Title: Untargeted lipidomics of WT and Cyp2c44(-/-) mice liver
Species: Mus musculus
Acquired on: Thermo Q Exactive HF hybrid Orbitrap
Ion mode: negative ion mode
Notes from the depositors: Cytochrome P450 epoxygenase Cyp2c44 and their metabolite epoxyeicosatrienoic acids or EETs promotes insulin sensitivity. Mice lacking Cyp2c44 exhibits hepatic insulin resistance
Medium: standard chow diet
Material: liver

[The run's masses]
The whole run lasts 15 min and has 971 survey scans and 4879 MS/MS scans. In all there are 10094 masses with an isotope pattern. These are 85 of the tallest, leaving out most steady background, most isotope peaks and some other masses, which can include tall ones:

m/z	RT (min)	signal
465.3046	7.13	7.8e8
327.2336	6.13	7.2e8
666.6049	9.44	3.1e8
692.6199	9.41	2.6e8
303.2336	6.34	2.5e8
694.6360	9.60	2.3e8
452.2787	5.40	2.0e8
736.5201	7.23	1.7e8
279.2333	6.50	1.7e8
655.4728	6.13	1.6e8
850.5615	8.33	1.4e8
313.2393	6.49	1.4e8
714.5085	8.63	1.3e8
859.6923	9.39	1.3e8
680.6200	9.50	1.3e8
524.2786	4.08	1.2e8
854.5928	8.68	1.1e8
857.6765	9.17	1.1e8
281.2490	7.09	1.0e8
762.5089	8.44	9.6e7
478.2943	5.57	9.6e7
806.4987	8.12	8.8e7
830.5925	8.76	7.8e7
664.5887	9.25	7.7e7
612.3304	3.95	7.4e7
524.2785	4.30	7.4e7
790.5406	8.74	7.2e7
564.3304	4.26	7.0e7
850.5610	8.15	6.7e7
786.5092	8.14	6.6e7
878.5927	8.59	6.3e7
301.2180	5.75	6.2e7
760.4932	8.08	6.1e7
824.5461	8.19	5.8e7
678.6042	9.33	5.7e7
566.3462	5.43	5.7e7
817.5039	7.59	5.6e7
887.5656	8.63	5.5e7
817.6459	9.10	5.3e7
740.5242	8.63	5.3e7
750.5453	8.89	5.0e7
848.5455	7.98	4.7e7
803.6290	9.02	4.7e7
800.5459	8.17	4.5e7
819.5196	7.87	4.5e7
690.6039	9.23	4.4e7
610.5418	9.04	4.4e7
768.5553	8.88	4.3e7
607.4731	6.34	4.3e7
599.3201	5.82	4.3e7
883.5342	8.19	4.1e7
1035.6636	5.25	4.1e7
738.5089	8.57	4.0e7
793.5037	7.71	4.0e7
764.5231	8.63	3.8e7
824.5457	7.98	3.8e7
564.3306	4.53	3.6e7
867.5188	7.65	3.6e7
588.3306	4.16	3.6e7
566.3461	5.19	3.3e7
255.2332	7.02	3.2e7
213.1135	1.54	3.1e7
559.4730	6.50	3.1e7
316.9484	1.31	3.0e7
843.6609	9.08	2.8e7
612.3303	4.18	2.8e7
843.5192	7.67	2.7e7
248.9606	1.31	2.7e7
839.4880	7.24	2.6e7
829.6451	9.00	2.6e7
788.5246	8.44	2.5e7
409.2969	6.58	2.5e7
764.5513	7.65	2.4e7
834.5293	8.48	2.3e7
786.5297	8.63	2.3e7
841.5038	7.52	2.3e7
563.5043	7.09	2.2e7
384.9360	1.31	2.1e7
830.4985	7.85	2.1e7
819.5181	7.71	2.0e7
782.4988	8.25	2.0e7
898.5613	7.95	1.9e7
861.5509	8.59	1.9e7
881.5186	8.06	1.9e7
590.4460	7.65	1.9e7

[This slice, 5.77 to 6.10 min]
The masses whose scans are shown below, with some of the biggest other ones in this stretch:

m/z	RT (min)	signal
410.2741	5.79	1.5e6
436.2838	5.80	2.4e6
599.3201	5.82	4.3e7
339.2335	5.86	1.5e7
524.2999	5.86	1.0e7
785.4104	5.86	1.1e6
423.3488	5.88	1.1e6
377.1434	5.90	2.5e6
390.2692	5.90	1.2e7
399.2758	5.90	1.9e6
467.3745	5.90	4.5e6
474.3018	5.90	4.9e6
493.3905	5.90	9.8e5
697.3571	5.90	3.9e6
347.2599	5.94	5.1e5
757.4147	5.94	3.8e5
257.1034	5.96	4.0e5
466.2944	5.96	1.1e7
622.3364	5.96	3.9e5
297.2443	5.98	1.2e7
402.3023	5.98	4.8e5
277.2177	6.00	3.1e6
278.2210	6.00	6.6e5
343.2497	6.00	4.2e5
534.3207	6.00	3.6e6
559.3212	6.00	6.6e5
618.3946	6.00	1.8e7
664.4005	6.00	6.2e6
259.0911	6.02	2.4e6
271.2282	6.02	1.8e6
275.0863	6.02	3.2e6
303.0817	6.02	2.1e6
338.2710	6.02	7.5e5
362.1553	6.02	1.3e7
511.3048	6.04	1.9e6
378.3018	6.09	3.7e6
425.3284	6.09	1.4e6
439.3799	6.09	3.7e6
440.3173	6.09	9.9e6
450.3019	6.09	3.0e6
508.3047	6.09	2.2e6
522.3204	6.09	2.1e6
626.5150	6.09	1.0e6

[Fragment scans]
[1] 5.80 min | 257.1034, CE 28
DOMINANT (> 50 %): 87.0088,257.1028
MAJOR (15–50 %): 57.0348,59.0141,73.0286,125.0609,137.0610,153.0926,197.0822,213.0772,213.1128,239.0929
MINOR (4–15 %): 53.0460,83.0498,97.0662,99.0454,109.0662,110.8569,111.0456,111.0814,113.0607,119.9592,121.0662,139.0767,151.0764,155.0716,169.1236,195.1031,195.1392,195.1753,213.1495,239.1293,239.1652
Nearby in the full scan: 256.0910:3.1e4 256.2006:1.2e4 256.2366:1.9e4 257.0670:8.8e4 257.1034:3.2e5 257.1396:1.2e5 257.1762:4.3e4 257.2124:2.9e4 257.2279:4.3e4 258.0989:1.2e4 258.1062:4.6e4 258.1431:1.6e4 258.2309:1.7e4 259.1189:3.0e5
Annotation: Peaks explained: 153.0926 C9H13O2-, 87.0088 C3H3O3-, 59.0141 C2H3O2-. Composition C12H17O6-; not identified further.

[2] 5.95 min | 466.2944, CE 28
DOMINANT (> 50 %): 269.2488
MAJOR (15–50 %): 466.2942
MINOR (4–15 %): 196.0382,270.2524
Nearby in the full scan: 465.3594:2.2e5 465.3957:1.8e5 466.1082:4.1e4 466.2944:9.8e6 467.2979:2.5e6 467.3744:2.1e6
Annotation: Fragments are those of a lysophosphatidylethanolamine. Mass fits LPE 17:0, C22H46NO7P, as [M-H]-.

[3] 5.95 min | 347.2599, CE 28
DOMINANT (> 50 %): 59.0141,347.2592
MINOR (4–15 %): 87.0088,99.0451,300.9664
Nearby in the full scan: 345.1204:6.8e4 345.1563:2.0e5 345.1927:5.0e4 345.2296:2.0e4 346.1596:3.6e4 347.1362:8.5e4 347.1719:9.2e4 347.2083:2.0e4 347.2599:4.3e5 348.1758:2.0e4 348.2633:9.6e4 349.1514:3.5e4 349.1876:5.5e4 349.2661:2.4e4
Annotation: Best ion formula, uncertain: C22H35O3-.

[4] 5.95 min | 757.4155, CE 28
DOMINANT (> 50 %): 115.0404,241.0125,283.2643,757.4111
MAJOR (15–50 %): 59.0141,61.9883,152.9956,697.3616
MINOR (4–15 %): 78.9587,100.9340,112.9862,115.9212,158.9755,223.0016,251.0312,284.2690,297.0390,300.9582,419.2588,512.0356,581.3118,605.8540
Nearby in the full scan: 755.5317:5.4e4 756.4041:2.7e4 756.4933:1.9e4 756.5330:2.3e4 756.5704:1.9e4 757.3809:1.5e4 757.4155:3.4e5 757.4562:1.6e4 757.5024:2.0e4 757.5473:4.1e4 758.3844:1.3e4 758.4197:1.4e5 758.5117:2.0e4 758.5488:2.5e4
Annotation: Small ions: 115.0404 C5H7O3-, 59.0141 C2H3O2-.

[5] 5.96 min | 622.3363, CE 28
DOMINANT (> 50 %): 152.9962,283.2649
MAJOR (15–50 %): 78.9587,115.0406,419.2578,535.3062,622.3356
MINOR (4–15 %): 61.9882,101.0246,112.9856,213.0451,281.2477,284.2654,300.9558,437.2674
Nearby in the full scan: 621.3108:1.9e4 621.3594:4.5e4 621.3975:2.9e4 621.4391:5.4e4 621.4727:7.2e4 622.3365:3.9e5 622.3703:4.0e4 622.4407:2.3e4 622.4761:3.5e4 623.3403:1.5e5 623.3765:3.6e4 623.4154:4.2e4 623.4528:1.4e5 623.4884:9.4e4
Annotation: Peaks explained: 535.3062 C26H48O9P-, 419.2578 C21H40O6P-, 283.2649 C18H35O2-, 152.9962 C3H6O5P-, 115.0406 C5H7O3-, 78.9587 O3P-. Composition C29H53NO11P-; not identified further. Likely class: Glycerophospholipids.

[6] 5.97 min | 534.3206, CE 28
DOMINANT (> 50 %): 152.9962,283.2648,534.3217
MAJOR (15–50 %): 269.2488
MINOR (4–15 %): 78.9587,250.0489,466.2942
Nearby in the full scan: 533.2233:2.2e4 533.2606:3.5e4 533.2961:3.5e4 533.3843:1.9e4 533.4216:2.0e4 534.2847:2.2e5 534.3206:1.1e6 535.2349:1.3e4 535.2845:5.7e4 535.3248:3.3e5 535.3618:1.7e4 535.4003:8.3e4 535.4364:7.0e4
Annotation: Assigned ions: 283.2648 C18H35O2-, 269.2488 C17H33O2-, 250.0489 C8H13NO6P-, 152.9962 C3H6O5P-. Probably PE 21:1, C26H50NO8P, as [M-H]-.

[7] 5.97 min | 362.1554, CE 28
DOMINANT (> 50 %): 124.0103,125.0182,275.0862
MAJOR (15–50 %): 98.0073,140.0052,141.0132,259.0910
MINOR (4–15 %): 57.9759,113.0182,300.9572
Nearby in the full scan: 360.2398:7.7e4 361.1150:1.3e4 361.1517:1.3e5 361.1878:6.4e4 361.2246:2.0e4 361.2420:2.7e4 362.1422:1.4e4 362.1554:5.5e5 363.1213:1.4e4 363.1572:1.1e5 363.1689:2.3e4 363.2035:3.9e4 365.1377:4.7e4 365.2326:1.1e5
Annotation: Candidate ion formulas, none certain: C18H24N3O3S-, score 0.48.

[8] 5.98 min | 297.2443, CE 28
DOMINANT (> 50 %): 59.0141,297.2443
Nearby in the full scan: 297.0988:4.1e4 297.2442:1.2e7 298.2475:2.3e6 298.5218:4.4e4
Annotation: Composition C18H33O3-; not identified further. A better scan would help confirm this.

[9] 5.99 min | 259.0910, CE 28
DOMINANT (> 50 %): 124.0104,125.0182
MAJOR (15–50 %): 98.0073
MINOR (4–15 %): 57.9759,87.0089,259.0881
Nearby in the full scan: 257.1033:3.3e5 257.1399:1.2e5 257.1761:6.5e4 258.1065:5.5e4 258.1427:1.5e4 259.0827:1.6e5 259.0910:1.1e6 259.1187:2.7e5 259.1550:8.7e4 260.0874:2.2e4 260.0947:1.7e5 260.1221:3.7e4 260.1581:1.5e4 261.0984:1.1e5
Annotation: Candidate ion formulas, none certain: C14H15N2OS-, score 0.90. Top candidate: [M-H]- of C14H16N2OS. Under C14H15N2OS-: assigned product ions: 125.0182 C5H5N2S-, 98.0073 C4H4NS-, 57.9759 CNS-.

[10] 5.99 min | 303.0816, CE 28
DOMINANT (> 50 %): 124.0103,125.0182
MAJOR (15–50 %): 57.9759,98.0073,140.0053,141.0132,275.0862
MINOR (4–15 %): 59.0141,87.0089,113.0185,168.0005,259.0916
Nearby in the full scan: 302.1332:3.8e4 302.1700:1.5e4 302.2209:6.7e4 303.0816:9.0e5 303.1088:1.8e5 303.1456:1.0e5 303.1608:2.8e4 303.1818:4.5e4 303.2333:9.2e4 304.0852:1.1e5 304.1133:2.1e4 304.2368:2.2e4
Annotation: Fragment formulas: 275.0862 C14H15N2O2S-, 259.0916 C14H15N2OS-, 141.0132 C5H5N2OS-, 125.0182 C5H5N2S-, 98.0073 C4H4NS-, 57.9759 CNS-. The ion is best explained as C15H15N2O3S-.

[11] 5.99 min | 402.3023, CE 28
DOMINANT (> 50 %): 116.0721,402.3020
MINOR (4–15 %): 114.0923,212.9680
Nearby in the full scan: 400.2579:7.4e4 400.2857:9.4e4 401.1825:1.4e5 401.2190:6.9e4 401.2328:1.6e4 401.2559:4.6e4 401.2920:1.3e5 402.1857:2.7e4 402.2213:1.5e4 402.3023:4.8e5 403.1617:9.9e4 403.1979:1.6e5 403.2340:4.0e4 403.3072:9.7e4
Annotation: Fragments: 116.0721 C5H10NO2-, 114.0923 C6H12NO-. Likely formula C25H41NO3 ([M-H]-, ion C25H40NO3-).

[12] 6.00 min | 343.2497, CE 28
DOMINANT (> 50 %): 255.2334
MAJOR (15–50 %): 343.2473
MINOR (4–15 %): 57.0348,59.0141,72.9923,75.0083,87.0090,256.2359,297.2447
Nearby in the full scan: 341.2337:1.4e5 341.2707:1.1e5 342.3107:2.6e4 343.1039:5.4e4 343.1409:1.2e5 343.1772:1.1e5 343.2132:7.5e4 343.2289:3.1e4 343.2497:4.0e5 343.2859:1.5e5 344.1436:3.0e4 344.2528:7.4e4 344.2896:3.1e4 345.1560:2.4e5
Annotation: Assigned ions: 255.2334 C16H31O2-, 87.0090 C3H3O3-, 75.0083 C2H3O3-, 59.0141 C2H3O2-. Composition C19H35O5-; not identified further.

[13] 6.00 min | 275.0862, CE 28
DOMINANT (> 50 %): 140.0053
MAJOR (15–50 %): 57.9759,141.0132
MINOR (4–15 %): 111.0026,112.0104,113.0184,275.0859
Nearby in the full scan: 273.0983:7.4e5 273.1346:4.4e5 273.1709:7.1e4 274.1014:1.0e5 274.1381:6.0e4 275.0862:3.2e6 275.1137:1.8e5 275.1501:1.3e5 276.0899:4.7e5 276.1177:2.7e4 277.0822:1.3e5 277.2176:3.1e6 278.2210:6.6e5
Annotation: Fragment formulas: 141.0132 C5H5N2OS-, 113.0184 C4H5N2S-, 57.9759 CNS-. Composition C14H15N2O2S-; not identified further.

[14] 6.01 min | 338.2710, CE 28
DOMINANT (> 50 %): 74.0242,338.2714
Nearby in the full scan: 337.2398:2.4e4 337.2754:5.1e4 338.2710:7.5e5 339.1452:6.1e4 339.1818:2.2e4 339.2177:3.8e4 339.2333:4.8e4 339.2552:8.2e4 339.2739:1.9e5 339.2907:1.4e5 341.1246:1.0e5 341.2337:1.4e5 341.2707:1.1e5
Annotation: Likely formula C20H37NO3 ([M-H]-, ion C20H36NO3-). Likely class: Carboxylic acids and derivatives.

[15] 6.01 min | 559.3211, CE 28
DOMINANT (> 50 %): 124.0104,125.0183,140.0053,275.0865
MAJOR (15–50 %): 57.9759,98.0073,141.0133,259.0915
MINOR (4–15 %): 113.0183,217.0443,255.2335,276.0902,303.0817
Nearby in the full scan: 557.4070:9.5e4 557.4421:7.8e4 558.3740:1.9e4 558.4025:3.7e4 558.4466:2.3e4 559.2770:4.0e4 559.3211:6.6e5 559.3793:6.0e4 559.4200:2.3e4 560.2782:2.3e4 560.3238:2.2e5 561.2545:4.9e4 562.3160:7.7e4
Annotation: Candidate ion formulas, none certain: C31H47N2O5S-, score 0.55. Top candidate: [M-H]- of C31H48N2O5S. Under C31H47N2O5S-: fragments: 259.0915 C14H15N2OS-, 255.2335 C16H31O2-, 141.0133 C5H5N2OS-, 125.0183 C5H5N2S-, 98.0073 C4H4NS-, 57.9759 CNS-.

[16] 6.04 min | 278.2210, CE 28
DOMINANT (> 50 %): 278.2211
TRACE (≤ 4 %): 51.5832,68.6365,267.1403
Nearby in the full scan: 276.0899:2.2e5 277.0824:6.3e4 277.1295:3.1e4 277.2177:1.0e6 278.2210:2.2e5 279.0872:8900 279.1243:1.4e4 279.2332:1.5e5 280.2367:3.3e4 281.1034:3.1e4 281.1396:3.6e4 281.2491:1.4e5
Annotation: Composition C18H29O2-; not identified further. What was isolated is the M+1 isotope of that ion.

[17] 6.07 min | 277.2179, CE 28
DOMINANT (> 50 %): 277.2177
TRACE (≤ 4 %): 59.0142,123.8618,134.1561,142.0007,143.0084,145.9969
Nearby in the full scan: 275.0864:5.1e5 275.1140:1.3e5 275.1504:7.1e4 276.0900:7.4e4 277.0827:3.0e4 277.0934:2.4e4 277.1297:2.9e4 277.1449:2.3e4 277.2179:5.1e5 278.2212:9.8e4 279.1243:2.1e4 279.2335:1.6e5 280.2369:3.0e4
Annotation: Composition C18H29O2-; not identified further. A better scan would help confirm this.

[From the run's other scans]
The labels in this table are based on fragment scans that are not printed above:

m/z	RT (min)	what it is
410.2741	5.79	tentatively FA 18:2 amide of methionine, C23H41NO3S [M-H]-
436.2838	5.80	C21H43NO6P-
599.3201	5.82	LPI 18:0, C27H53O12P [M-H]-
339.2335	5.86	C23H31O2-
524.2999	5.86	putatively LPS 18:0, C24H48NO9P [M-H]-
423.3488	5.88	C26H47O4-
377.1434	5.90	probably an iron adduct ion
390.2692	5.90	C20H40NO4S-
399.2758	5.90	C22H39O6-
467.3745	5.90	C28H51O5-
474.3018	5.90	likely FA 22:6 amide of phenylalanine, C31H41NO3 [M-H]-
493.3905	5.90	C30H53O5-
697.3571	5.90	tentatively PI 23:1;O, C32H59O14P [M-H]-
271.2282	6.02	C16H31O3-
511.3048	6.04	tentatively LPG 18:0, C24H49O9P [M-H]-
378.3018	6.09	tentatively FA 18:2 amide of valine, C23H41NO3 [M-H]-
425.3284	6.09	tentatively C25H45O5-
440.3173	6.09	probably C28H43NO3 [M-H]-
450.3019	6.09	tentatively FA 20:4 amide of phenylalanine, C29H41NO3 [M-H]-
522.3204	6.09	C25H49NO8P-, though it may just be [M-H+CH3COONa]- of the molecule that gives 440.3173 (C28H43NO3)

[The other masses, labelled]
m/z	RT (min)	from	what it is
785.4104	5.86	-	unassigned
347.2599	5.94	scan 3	tentatively C22H35O3-
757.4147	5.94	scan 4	unassigned
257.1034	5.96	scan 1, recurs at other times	C12H17O6- (perhaps background, or a peak's tail)
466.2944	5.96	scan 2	LPE 17:0, C22H46NO7P [M-H]-
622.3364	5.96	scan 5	C29H53NO11P-
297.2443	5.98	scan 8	probably C18H33O3-
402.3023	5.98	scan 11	probably C25H41NO3 [M-H]-
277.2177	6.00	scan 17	probably C18H29O2-
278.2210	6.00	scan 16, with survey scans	probably an isotope peak of 277.2177
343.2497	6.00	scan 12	C19H35O5-
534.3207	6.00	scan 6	likely PE 21:1, C26H50NO8P [M-H]-
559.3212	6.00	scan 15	unassigned
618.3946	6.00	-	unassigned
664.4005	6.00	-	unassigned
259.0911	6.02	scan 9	unassigned
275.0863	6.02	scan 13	C14H15N2O2S-
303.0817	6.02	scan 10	C15H15N2O3S-
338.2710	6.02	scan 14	probably C20H37NO3 [M-H]-
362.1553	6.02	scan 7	unassigned
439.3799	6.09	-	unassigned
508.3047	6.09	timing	probably [M-H+HCOONa]- of the molecule that gives 440.3173 (C28H43NO3)
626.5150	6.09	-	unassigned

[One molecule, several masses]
- At 6.09 min, 2 masses probably come from one molecule, C28H43NO3: 440.3173 [M-H]- and 508.3047 [M-H+HCOONa]-.